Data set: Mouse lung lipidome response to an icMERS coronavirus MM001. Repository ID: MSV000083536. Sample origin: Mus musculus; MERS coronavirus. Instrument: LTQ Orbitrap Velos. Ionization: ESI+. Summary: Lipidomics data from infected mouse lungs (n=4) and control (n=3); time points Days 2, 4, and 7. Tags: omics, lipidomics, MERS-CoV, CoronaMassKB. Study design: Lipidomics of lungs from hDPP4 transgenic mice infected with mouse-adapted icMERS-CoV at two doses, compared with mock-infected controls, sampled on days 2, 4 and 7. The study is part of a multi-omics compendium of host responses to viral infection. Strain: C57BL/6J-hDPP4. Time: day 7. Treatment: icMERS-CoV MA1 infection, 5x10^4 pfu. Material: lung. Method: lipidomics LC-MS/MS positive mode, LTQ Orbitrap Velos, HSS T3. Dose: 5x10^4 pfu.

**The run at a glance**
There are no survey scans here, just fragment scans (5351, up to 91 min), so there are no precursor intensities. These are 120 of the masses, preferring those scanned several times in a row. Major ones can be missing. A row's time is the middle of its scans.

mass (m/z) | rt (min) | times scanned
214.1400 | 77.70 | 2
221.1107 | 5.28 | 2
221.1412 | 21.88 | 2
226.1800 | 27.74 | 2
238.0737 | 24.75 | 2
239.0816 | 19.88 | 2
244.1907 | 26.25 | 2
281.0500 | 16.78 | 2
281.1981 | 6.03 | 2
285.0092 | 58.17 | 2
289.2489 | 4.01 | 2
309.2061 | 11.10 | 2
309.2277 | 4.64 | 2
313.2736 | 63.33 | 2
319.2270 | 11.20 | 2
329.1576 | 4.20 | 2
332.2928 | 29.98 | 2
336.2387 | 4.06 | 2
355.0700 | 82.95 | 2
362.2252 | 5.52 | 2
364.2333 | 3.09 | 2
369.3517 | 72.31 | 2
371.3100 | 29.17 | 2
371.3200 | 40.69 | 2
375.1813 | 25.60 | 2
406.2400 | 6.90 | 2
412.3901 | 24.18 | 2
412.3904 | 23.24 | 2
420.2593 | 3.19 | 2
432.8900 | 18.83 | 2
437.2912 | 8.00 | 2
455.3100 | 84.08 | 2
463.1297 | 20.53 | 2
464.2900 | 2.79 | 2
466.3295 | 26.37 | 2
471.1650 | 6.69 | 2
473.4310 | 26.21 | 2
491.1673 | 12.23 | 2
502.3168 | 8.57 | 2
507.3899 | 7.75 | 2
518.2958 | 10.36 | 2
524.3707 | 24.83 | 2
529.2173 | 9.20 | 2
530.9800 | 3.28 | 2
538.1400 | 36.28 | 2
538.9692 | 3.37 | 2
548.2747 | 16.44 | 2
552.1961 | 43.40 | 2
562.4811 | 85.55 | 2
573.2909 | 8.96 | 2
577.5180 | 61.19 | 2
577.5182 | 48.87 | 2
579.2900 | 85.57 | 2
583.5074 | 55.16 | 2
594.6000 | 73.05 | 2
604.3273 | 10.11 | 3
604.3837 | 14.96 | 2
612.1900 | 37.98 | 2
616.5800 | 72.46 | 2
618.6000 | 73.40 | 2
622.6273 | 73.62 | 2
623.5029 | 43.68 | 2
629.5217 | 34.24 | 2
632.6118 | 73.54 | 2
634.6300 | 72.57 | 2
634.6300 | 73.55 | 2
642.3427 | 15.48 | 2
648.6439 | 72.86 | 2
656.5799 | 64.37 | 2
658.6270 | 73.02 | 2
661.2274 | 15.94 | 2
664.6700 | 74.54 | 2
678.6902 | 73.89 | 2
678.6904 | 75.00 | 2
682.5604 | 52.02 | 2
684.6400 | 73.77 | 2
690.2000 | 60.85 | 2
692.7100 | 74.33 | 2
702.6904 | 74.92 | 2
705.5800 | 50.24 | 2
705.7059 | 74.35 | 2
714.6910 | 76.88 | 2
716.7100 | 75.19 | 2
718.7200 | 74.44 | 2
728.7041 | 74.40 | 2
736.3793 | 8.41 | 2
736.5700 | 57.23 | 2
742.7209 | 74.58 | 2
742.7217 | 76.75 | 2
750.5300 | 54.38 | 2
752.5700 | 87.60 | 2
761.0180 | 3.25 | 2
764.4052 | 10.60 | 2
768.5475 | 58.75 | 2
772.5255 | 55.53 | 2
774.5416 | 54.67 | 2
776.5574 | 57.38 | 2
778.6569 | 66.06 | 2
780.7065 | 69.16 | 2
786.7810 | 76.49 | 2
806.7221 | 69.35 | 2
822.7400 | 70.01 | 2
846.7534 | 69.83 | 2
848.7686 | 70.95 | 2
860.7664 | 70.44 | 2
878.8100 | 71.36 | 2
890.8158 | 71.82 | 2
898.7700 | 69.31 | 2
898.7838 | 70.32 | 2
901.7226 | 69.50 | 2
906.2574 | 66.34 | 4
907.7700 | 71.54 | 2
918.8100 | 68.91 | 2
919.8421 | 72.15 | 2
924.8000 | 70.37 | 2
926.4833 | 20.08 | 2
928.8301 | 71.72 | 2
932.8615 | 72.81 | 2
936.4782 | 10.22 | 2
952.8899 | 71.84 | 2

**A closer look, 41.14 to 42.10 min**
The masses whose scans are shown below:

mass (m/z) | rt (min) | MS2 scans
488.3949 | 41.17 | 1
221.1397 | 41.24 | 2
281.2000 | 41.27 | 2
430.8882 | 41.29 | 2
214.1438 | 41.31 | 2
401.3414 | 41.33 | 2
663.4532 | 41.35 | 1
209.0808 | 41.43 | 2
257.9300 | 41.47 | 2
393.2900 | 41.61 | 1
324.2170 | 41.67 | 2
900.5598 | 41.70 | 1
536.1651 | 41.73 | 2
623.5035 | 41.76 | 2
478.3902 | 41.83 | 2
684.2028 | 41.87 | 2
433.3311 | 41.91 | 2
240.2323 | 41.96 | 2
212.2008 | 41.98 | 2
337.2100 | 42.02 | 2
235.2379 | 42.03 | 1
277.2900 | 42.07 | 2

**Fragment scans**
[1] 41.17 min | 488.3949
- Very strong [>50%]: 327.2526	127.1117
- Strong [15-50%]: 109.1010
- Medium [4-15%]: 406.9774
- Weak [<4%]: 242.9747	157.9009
Tentative composition C27H54NO6+.
Peaks:
  109.1010 C8H13+
  127.1117 C8H15O+
  327.2526 C19H35O4+

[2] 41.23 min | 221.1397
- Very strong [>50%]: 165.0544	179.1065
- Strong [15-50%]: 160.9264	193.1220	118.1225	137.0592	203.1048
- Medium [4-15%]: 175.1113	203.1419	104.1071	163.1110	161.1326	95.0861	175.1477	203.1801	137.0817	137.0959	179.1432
Fragments with one fitting formula: 161.1326 C12H17+, 118.1225 C6H16NO+, 104.1071 C5H14NO+.

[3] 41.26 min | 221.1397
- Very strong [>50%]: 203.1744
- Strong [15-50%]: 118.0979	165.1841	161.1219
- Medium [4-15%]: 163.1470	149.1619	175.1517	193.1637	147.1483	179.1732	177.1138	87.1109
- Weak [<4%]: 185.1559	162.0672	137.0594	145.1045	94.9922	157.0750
Fragments with one fitting formula: 147.1483 C7H19N2O+, 118.0979 C4H12N3O+.

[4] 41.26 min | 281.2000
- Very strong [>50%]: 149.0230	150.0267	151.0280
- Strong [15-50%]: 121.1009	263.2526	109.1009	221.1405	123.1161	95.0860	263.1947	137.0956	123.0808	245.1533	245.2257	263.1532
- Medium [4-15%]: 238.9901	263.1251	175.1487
Fragments with one fitting formula: 123.1161 C9H15+, 121.1009 C9H13+, 109.1009 C8H13+, 95.0860 C7H11+.

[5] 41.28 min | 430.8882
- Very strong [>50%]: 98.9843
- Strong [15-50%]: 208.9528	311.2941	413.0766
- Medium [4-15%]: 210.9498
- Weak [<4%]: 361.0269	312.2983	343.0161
Reads as inorganic or metal-containing ion. Estimated probability 0.80.

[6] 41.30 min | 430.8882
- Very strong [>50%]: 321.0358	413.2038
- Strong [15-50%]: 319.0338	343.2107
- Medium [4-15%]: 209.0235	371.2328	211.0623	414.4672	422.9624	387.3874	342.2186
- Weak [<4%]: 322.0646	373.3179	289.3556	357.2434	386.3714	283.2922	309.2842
Reads as inorganic or metal-containing ion. This scan alone may not settle the call. Estimated probability 0.78.

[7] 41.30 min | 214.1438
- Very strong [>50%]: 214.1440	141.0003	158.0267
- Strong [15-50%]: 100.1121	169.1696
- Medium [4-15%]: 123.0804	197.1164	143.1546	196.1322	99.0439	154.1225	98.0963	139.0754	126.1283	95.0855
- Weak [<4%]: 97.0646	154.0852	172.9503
Ion C11H20NO3+, likely [M+H]+ of C11H19NO3; structure open.

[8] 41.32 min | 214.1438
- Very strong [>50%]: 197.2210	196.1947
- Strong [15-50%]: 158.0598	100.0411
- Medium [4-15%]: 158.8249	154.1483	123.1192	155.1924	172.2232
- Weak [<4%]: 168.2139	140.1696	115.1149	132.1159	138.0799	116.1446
Ion formula C11H20NO3+; adduct and structure open. This scan alone may not settle the call. Much of the strong signal is not assigned to this ion.

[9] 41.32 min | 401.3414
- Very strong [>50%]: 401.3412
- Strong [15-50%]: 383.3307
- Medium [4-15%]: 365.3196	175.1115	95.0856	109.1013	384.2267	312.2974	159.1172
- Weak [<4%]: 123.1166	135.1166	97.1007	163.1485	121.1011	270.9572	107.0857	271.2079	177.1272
Ion C27H45O2+, likely [M+H]+ of C27H44O2; structure open. Estimated probability 0.88. Class: Steroids and steroid derivatives.
Peaks:
  95.0856 C7H11+
  97.1007 C7H13+
  107.0857 C8H11+
  109.1013 C8H13+
  121.1011 C9H13+
  123.1166 C9H15+
  135.1166 C10H15+
  159.1172 C12H15+
  163.1485 C12H19+
  175.1115 C12H15O+
  177.1272 C12H17O+
  365.3196 C27H41+ (loss of 2 H2O)
  383.3307 C27H43O+ (loss of H2O)
  401.3412 C27H45O2+ precursor
Candidates for C27H44O2 [M+H]+, with the chance of each:
  CC(C)CCCC(C)C1CCC2C3CC(O)C4=CC(=O)CCC4(C)C3CCC12C 0.15
  CC(C)CCCC(C)C1CCC2C3CCC45OC4C(=O)CCC5(C)C3CCC12C 0.08
  CC(C)CCCC(C)C1CCC2C3C(O)CC4=CCC(=O)CC4(C)C3CCC12C 0.07
  other 0.70

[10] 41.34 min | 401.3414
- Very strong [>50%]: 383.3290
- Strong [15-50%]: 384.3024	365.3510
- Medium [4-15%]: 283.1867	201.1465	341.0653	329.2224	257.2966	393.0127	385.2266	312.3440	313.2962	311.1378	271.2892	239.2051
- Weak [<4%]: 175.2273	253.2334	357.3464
Ion C27H45O2+, likely [M+H]+ of C27H44O2; structure open. Estimated probability 0.90. Class: Steroids and steroid derivatives.
Peaks:
  383.3290 C27H43O+ (loss of H2O)
Candidates for C27H44O2 [M+H]+, with the chance of each:
  Colestolone, CC(C)CCCC(C)C1CC(=O)C2=C3CCC4CC(O)CCC4(C)C3CCC21C 0.26
  CC(C)CCCC(C)C1CCC2C3=C(CCC21C)C1(C)CCC(O)CC1CC3=O 0.19
  CC(C)CCCC(C)C1CCC2=C3C(=O)CC4CC(O)CCC4(C)C3CCC21C 0.11
  CC(C)CCCC(C)C1CCC2C3=C(C(=O)CC21C)C1(C)CCC(O)CC1CC3 0.09
  other 0.35

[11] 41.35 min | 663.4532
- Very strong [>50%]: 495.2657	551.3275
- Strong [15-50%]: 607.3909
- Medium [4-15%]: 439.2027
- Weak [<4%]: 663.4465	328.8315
Likely Tris(2,4-di-tert-butylphenyl)phosphate, CC(C)(C)c1ccc(OP(=O)(Oc2ccc(C(C)(C)C)cc2C(C)(C)C)Oc2ccc(C(C)(C)C)cc2C(C)(C)C)c(C(C)(C)C)c1 (C42H63O4P, [M+H]+). Estimated probability 0.80. Class: Organic phosphoric acids and derivatives.
Peaks:
  439.2027 C26H32O4P+
  495.2657 C30H40O4P+
  551.3275 C34H48O4P+
  607.3909 C38H56O4P+ (loss of C4H8)
  663.4465 C42H64O4P+ precursor
Candidates for C42H63O4P [M+H]+, with the chance of each:
  Tris(2,4-di-tert-butylphenyl)phosphate, CC(C)(C)c1ccc(OP(=O)(Oc2ccc(C(C)(C)C)cc2C(C)(C)C)Oc2ccc(C(C)(C)C)cc2C(C)(C)C)c(C(C)(C)C)c1 0.80
  tris(3,5-ditert-butylphenyl) phosphate, CC(C)(C)c1cc(OP(=O)(Oc2cc(C(C)(C)C)cc(C(C)(C)C)c2)Oc2cc(C(C)(C)C)cc(C(C)(C)C)c2)cc(C(C)(C)C)c1 0.04
  other 0.16

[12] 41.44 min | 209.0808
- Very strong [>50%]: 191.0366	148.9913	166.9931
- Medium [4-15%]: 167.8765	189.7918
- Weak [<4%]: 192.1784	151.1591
Tentative composition C11H13O4+. Much of the strong signal is not assigned to this ion.

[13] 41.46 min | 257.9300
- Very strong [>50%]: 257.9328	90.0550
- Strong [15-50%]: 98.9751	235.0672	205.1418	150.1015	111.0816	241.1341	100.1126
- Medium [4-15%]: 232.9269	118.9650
No confident match or formula.

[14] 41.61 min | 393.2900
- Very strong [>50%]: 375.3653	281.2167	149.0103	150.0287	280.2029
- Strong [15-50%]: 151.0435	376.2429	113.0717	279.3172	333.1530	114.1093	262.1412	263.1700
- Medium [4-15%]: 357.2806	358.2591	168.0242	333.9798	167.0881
Fragments with one fitting formula: 113.0717 C5H9N2O+.

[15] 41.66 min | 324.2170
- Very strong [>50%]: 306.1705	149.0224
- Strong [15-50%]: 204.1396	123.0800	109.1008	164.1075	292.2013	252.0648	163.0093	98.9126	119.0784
Tentative composition C18H30NO4+.

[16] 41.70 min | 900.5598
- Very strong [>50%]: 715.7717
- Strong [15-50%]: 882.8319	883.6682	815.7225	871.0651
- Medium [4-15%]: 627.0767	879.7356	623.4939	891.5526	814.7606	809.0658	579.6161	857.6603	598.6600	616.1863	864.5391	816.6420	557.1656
Tentative composition C47H83NO13P+. Much of the strong signal is not assigned to this ion.

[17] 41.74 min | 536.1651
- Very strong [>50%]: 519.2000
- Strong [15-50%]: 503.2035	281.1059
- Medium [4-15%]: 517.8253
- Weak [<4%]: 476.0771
Reads as siloxane background ion. This scan alone may not settle the call. Estimated probability 0.93.

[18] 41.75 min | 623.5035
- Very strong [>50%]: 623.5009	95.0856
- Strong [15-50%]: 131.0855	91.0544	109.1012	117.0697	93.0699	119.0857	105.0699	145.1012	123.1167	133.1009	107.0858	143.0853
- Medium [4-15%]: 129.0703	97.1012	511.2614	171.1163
Ion C41H67O4+, likely [M+H-H2O]+ of C41H68O5; structure open. Estimated probability 0.94. Class: Glycerolipids.
Peaks:
  91.0544 C7H7+
  93.0699 C7H9+
  95.0856 C7H11+
  97.1012 C7H13+
  105.0699 C8H9+
  107.0858 C8H11+
  109.1012 C8H13+
  117.0697 C9H9+
  119.0857 C9H11+
  123.1167 C9H15+
  129.0703 C10H9+
  131.0855 C10H11+
  133.1009 C10H13+
  143.0853 C11H11+
  145.1012 C11H13+
  171.1163 C13H15+
  623.5009 C41H67O4+ precursor

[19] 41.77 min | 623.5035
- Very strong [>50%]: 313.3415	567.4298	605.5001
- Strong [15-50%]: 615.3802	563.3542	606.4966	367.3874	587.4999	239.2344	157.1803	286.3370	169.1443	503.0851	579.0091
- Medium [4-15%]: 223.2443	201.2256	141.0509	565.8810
Ion formula C41H67O4+; adduct and structure open. This scan alone may not settle the call.

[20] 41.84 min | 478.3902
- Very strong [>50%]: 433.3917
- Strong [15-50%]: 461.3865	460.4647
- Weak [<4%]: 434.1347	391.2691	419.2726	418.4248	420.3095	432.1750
Candidate ion formulas, none certain: C29H52NO4+ 0.13.

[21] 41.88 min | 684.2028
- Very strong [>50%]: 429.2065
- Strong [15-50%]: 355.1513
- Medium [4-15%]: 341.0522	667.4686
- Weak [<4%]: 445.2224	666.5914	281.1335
Reads as siloxane background ion. This scan alone may not settle the call. Estimated probability 0.93.

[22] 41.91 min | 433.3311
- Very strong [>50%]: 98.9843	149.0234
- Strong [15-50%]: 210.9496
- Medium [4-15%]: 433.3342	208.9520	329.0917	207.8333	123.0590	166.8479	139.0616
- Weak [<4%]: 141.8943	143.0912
Tentative composition C27H45O4+. Much of the strong signal is not assigned to this ion.

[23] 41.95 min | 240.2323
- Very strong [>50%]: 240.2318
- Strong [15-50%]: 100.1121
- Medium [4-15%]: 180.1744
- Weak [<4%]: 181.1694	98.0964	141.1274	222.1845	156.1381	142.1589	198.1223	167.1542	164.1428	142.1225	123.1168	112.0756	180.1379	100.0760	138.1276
Ion C15H30NO+, likely [M+H]+ of C15H29NO; structure open. Estimated probability 0.92.
Peaks:
  98.0964 C6H12N+
  100.0760 C5H10NO+
  100.1121 C6H14N+
  112.0756 C6H10NO+
  123.1168 C9H15+
  141.1274 C9H17O+ (loss of C6H13N)
  142.1225 C8H16NO+ (loss of C7H14)
  142.1589 C9H20N+ (loss of C6H10O)
  156.1381 C9H18NO+ (loss of C6H12)
  180.1744 C12H22N+ (loss of C3H8O)
  240.2318 C15H30NO+ precursor

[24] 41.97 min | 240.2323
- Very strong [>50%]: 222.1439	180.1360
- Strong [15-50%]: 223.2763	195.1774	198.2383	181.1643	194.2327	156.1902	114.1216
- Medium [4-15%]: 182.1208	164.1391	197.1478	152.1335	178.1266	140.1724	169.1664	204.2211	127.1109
Ion formula C15H30NO+; adduct and structure open. This scan alone may not settle the call. Much of the strong signal is not assigned to this ion.

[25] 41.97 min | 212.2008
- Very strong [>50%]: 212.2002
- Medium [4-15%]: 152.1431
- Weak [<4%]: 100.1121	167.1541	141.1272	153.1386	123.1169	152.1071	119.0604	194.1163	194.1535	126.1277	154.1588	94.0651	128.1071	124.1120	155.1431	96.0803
Ion C13H26NO+, likely [M+H]+ of C13H25NO; structure open. Estimated probability 0.71.
Peaks:
  94.0651 C6H8N+
  96.0803 C6H10N+
  100.1121 C6H14N+
  123.1169 C9H15+ (loss of C4H11NO)
  124.1120 C8H14N+ (loss of C5H12O)
  126.1277 C8H16N+ (loss of C5H10O)
  128.1071 C7H14NO+ (loss of C6H12)
  141.1272 C9H17O+ (loss of C4H9N)
  152.1431 C10H18N+ (loss of C3H8O)
  154.1588 C10H20N+ (loss of C3H6O)
  155.1431 C10H19O+ (loss of C3H7N)
  212.2002 C13H26NO+ precursor

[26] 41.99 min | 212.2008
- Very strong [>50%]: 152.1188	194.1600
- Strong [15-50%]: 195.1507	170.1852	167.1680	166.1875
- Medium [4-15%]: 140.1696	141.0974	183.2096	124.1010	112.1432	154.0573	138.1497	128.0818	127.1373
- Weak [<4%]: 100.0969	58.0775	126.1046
Tentative composition C13H26NO+. Much of the strong signal is not assigned to this ion.

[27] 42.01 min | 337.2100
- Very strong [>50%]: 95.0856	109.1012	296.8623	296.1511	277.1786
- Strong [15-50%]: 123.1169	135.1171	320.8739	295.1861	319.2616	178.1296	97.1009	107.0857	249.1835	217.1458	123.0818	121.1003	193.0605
Fragments with one fitting formula: 135.1171 C10H15+, 123.1169 C9H15+, 109.1012 C8H13+, 107.0857 C8H11+, 97.1009 C7H13+, 95.0856 C7H11+.

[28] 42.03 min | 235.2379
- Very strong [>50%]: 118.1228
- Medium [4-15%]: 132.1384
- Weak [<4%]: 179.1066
Ion formula C12H31N2O2+; adduct and structure open. Estimated probability 0.97.
Peaks:
  118.1228 C6H16NO+
  132.1384 C7H18NO+

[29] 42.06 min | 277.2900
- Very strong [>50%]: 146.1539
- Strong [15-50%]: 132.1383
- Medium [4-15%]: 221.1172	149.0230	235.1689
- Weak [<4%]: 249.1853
Unknown.

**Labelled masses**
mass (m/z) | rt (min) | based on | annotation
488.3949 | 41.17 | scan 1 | tentatively C27H54NO6+
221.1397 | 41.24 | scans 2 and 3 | no label
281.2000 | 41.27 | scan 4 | no label
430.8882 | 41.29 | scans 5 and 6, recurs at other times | probably an inorganic or metal-containing ion (perhaps background, or a peak's tail)
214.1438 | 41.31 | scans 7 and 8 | probably C11H19NO3 [M+H]+
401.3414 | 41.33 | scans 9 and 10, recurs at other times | probably C27H44O2 [M+H]+ (perhaps background, or a peak's tail)
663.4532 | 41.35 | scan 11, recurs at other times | likely Tris(2,4-di-tert-butylphenyl)phosphate, C42H63O4P [M+H]+, usually a lab contaminant (perhaps background, or a peak's tail)
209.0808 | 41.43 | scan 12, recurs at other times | tentatively C11H13O4+ (the spectrum may be mixed) (perhaps background, or a peak's tail)
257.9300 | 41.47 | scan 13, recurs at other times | no label (perhaps background, or a peak's tail)
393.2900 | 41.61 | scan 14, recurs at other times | no label (perhaps background, or a peak's tail)
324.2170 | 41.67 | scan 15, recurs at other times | tentatively C18H30NO4+ (perhaps background, or a peak's tail)
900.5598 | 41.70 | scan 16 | tentatively C47H83NO13P+ (the spectrum may be mixed)
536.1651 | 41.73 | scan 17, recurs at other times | probably a siloxane background ion (perhaps background, or a peak's tail)
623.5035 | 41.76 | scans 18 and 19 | probably C41H68O5 [M+H-H2O]+
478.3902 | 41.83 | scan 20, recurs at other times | no label (perhaps background, or a peak's tail)
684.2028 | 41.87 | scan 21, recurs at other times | probably a siloxane background ion (perhaps background, or a peak's tail)
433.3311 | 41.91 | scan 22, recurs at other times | tentatively C27H45O4+ (the spectrum may be mixed) (perhaps background, or a peak's tail)
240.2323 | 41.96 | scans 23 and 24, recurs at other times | probably C15H29NO [M+H]+ (perhaps background, or a peak's tail)
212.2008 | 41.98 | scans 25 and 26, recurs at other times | probably C13H25NO [M+H]+ (perhaps background, or a peak's tail)
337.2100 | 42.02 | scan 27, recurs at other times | no label (perhaps background, or a peak's tail)
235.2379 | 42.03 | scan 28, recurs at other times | C12H31N2O2+ (perhaps background, or a peak's tail)
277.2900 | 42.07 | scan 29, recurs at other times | no label (perhaps background, or a peak's tail)